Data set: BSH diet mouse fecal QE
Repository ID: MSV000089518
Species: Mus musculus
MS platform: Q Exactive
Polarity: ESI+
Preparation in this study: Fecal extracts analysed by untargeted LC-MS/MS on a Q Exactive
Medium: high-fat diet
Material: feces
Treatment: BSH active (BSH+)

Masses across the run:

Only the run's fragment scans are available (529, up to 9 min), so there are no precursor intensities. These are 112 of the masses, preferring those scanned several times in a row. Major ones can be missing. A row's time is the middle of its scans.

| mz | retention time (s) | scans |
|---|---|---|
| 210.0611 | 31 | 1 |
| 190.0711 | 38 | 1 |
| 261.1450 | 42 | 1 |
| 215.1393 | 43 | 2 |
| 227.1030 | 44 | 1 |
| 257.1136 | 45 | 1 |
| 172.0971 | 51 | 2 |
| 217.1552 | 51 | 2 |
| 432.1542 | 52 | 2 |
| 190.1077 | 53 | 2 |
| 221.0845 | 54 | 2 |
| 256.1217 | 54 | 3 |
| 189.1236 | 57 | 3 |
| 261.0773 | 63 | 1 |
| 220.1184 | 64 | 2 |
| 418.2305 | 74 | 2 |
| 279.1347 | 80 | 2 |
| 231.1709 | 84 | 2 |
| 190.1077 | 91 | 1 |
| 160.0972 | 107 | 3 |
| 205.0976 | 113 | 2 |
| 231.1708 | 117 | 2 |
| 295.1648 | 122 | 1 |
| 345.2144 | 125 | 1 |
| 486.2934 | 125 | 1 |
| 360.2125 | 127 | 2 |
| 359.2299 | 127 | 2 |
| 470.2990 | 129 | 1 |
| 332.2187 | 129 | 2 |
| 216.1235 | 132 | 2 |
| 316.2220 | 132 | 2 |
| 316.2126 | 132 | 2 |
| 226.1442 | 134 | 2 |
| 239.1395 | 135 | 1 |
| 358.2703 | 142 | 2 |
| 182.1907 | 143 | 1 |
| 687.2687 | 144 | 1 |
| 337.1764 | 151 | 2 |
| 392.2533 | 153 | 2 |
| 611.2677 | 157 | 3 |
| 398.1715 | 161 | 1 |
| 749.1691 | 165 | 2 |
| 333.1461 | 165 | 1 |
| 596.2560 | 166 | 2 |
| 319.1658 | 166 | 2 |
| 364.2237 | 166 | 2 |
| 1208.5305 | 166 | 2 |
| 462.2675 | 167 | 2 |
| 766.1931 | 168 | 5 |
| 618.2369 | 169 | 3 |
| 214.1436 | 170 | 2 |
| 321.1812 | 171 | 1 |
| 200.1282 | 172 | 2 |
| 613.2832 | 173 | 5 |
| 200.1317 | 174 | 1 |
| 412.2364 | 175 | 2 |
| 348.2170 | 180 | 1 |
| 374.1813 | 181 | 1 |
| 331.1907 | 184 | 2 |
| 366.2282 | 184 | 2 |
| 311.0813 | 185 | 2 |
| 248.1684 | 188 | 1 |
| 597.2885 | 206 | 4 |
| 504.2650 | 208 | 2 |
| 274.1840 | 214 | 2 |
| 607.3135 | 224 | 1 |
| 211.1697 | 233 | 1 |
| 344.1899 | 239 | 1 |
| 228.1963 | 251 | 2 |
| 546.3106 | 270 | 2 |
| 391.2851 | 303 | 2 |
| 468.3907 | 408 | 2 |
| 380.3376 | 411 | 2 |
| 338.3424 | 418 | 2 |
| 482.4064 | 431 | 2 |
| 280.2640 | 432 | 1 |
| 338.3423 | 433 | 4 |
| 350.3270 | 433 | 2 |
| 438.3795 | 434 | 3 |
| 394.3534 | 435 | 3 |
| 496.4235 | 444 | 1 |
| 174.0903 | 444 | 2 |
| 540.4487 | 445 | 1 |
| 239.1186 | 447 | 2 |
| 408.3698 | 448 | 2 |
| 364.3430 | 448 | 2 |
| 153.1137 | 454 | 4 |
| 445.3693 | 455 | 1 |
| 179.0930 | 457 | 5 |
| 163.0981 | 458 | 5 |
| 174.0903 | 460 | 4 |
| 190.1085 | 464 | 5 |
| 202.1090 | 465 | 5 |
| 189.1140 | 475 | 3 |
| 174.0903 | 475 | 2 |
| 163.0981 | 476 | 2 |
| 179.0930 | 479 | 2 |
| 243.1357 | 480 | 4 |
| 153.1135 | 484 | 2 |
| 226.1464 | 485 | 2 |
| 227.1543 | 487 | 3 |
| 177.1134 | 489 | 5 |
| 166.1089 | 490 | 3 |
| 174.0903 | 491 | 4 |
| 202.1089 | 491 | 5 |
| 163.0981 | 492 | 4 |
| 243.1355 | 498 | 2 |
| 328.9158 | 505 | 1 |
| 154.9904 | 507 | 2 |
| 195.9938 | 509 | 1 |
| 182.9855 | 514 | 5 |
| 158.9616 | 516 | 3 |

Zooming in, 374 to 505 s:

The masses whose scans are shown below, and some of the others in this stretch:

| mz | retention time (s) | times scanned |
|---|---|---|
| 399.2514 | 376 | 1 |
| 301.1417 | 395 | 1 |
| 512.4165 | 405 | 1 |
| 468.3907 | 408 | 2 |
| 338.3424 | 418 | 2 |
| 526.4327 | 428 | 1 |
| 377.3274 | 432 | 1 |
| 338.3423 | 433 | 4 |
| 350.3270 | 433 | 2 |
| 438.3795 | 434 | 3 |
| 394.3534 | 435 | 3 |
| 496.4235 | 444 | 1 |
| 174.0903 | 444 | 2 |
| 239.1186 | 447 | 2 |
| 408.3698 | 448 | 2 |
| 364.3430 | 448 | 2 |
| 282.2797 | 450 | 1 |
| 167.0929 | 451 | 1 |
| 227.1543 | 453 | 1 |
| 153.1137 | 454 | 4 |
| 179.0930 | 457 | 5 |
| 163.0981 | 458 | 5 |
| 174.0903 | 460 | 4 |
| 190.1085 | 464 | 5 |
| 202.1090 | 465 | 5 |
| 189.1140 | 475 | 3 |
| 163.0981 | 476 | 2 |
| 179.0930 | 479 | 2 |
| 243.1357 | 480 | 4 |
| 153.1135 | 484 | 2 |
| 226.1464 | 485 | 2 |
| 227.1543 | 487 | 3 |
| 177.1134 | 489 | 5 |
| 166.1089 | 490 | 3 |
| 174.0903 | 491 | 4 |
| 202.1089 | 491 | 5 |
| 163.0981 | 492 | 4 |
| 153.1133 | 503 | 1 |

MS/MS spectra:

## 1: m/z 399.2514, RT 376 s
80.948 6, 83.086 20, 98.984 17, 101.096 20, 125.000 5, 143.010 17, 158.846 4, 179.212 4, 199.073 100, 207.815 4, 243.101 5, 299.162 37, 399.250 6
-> C18H39O7P, seen as [M+H]+. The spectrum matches Tri(butoxyethyl)phosphate, CCCCOCCOP(=O)(OCCOCCCC)OCCOCCCC (MSI level 2).
Annotated peaks:
83.086 C6H11+
98.984 H4O4P+
101.096 C6H13O+ (*CCOCCCC)
125.000 C2H6O4P+
143.010 C2H8O5P+
199.073 C6H16O5P+
299.162 C12H28O6P+ (*OP(=O)(OCCOCCCC)OCCOCCCC)
399.250 precursor

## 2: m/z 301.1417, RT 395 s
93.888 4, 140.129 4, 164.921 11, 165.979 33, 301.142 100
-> Best ion formula, uncertain: C16H22NaO4+.

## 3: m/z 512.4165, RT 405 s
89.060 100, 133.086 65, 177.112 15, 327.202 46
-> Ion C26H58NO8+, likely [M+NH4]+ of C26H54O8; structure open.
Annotated peaks:
89.060 C4H9O2+
133.086 C6H13O3+
177.112 C8H17O4+
327.202 C14H31O8+ (C12H27N lost)

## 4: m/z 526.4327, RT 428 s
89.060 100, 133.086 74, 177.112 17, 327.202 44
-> Ion C27H60NO8+, likely [M+NH4]+ of C27H56O8; structure open.
Candidates for C27H56O8 [M+NH4]+, with the chance of each:
CCCCCCCCCCCCCOCCOCCOCCOCCOCCOCCOCCO 0.19
CCCCCCCCCCCC(C)OCCOCCOCCOCCOCCOCCOCCO (in silico) 0.10
not listed 0.71
Annotated peaks:
327.202 C14H31O8+ (C13H29N lost)

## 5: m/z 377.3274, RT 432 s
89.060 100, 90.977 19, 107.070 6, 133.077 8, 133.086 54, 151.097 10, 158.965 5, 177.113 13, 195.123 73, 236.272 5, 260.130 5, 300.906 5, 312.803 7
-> Ion C21H45O5+, likely [M+H]+ of C21H44O5; structure open.
Candidates for C21H44O5 [M+H]+, with the chance of each:
2-[2-[2-(2-tridecoxyethoxy)ethoxy]ethoxy]ethanol, CCCCCCCCCCCCCOCCOCCOCCOCCO 0.46
2-[2-[2-[2-(11-methyldodecoxy)ethoxy]ethoxy]ethoxy]ethanol, CC(C)CCCCCCCCCCOCCOCCOCCOCCO 0.03
not listed 0.51
Annotated peaks:
107.070 C4H11O3+
151.097 C6H15O4+
195.123 C8H19O5+ (C13H26 lost)

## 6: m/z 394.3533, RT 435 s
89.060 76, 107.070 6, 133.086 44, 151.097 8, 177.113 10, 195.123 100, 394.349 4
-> Appears at about the same time as scan 5, and the two masses fit one molecule, C21H44O5, as [M+H]+ there and [M+NH4]+ here. That would make the ion C21H48NO5+.
Candidates for C21H44O5 [M+NH4]+, with the chance of each:
2-[2-[2-(2-tridecoxyethoxy)ethoxy]ethoxy]ethanol, CCCCCCCCCCCCCOCCOCCOCCOCCO 0.13
2-[2-[2-(2-tridecan-7-yloxyethoxy)ethoxy]ethoxy]ethanol, CCCCCCC(CCCCCC)OCCOCCOCCOCCO 0.06
CCCCCCCCCCCC(C)OCCOCCOCCOCCO (in silico) 0.04
not listed 0.77
Annotated peaks:
107.070 C4H11O3+
151.097 C6H15O4+
195.123 C8H19O5+ (C13H29N lost)
394.349 precursor

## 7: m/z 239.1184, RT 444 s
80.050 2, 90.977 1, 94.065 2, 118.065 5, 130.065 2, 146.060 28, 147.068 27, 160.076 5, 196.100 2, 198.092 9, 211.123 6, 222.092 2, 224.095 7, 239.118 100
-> Ion formula C15H15N2O+; adduct and structure open.
Annotated peaks:
80.050 C5H6N+ (C10H9NO lost)
94.065 C6H8N+ (C9H7NO lost)
118.065 C8H8N+ (C7H7NO lost)
130.065 C9H8N+ (C6H7NO lost)
146.060 C9H8NO+ (C6H7N lost)
147.068 C9H9NO+•
160.076 C10H10NO+ (C5H5N lost)
198.092 C13H12NO+ (C2H3N lost)
211.123 C14H15N2+ (CO lost)
222.092 C15H12NO+ (NH3 lost)
224.095 C14H12N2O+•
239.118 precursor

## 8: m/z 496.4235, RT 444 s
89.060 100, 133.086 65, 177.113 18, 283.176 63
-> Ion C26H58NO7+, likely [M+NH4]+ of C26H54O7; structure open.
Annotated peaks:
283.176 C12H27O7+

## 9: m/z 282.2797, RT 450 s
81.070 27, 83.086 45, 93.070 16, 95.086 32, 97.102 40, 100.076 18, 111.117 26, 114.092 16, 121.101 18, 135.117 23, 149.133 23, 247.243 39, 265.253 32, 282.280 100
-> Tentatively the lipid FA 18:1 amide (C18H35NO, [M+H]+).
Annotated peaks:
81.070 C6H9+
83.086 C6H11+ (C12H25NO lost)
93.070 C7H9+
95.086 C7H11+ (C11H25NO lost)
97.102 C7H13+ (C11H23NO lost)
100.076 C5H10NO+ (C13H26 lost)
111.117 C8H15+ (C10H21NO lost)
114.092 C6H12NO+ (C12H24 lost)
121.101 C9H13+
135.117 C10H15+
149.133 C11H17+
247.243 C18H31+ (H2O + NH3 lost)
265.253 C18H33O+ (NH3 lost)
282.280 precursor

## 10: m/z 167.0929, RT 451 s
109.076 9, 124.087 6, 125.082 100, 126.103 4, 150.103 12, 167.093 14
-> Ion C7H11N4O+, likely [M+H]+ of C7H10N4O; structure open. Likely class: Organonitrogen compounds.
Candidates for C7H10N4O [M+H]+, with the chance of each:
CC(=O)Nc1nc(C)nc(C)n1 (in silico) 0.09
CC(=O)Nc1nnc(C)c(C)n1 (in silico) 0.05
N-(4-amino-2-methylpyrimidin-5-yl)acetamide, CC(=O)Nc1cnc(C)nc1N 0.04
not listed 0.82
Annotated peaks:
109.076 C6H9N2+ (CH2N2O lost)
124.087 C6H10N3+ (HNCO lost)
125.082 C5H9N4+ (C2H2O lost)
167.093 precursor

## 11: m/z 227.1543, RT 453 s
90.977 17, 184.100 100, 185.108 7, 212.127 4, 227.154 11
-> [M+H]+ of C15H18N2: N-Isopropyl-N-phenyl-p-phenylenediamine, CC(C)Nc1ccc(Nc2ccccc2)cc1.
Candidates for C15H18N2 [M+H]+, with the chance of each:
N-Isopropyl-N-phenyl-p-phenylenediamine, CC(C)Nc1ccc(Nc2ccccc2)cc1 0.98
not listed 0.02
Annotated peaks:
184.100 C12H12N2+•
185.108 C12H13N2+ (C3H6 lost)
227.154 precursor

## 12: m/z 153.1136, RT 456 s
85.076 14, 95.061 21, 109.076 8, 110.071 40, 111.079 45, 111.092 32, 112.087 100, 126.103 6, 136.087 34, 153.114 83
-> Ion formula C7H13N4+; adduct and structure open.
Annotated peaks:
85.076 C4H9N2+ (C3H4N2 lost)
95.061 C5H7N2+ (C2H6N2 lost)
109.076 C6H9N2+ (CH4N2 lost)
110.071 C5H8N3+ (C2H5N lost)
111.092 C6H11N2+ (CH2N2 lost)
112.087 C5H10N3+ (C2H3N lost)
126.103 C6H12N3+ (HCN lost)
136.087 C7H10N3+ (NH3 lost)
153.114 precursor

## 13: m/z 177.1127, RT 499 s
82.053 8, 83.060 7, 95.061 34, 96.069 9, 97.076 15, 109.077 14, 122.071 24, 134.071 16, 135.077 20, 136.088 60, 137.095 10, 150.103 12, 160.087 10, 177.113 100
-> Neutral losses: NH3 to 160.087, HCN to 150.103. Fragments with one fitting formula: 160.087 C9H10N3+, 150.103 C8H12N3+, 136.088 C7H10N3+, 134.071 C7H8N3+, 122.071 C6H8N3+, 109.077 C6H9N2+, 97.076 C5H9N2+, 95.061 C5H7N2+, 83.060 C4H7N2+. No formula scored well. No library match.

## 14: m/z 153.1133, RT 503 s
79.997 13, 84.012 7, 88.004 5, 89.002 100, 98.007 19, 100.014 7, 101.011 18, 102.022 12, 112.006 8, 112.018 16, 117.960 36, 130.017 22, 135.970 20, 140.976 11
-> Best ion formula, uncertain: C7H13N4+. Some main peaks are unassigned, so the spectrum may be mixed.

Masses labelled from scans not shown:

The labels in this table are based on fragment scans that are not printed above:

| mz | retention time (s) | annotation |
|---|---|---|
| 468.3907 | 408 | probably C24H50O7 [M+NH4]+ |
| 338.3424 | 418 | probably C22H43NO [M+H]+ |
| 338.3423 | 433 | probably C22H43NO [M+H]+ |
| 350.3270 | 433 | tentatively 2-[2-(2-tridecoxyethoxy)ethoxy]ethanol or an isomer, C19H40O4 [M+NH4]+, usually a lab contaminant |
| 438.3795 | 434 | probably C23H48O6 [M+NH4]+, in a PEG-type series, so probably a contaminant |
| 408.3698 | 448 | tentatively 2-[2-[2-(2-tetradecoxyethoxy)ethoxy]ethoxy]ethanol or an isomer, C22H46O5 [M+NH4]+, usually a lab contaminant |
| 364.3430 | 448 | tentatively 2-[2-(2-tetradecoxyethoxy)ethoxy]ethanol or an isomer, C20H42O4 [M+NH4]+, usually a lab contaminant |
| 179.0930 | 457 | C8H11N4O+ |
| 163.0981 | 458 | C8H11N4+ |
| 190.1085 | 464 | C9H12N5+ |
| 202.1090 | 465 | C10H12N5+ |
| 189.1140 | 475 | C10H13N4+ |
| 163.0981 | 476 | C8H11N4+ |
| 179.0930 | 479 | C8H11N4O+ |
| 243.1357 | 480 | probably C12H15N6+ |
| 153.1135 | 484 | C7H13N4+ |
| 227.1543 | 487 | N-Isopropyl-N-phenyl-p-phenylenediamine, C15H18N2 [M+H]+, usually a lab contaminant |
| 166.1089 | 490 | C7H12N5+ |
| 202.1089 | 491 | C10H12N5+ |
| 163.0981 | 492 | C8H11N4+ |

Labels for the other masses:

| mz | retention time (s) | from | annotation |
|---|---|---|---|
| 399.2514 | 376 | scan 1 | putatively Tri(butoxyethyl)phosphate, C18H39O7P [M+H]+, usually a lab contaminant |
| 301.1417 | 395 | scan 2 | tentatively C16H22NaO4+ |
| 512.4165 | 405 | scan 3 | probably C26H54O8 [M+NH4]+ |
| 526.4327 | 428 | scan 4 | probably C27H56O8 [M+NH4]+, in a PEG-type series, so probably a contaminant |
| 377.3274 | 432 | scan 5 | probably C21H44O5 [M+H]+ |
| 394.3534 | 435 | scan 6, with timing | probably [M+NH4]+ of the molecule that gives 377.3274 (C21H44O5) |
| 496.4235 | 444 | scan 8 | probably C26H54O7 [M+NH4]+, in a PEG-type series, so probably a contaminant |
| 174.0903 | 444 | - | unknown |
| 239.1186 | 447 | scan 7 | C15H15N2O+ |
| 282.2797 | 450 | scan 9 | tentatively FA 18:1 amide, C18H35NO [M+H]+, usually a lab contaminant |
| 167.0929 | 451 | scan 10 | probably C7H10N4O [M+H]+ |
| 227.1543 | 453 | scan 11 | N-Isopropyl-N-phenyl-p-phenylenediamine, C15H18N2 [M+H]+, usually a lab contaminant |
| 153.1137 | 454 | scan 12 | C7H13N4+ |
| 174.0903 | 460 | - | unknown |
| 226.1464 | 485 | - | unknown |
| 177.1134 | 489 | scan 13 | unknown |
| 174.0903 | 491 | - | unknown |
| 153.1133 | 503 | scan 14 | tentatively C7H13N4+ (the spectrum may be mixed) |

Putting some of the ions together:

- At 432 s, 2 masses probably come from one molecule, C21H44O5: 377.3274 [M+H]+ and 394.3534 [M+NH4]+.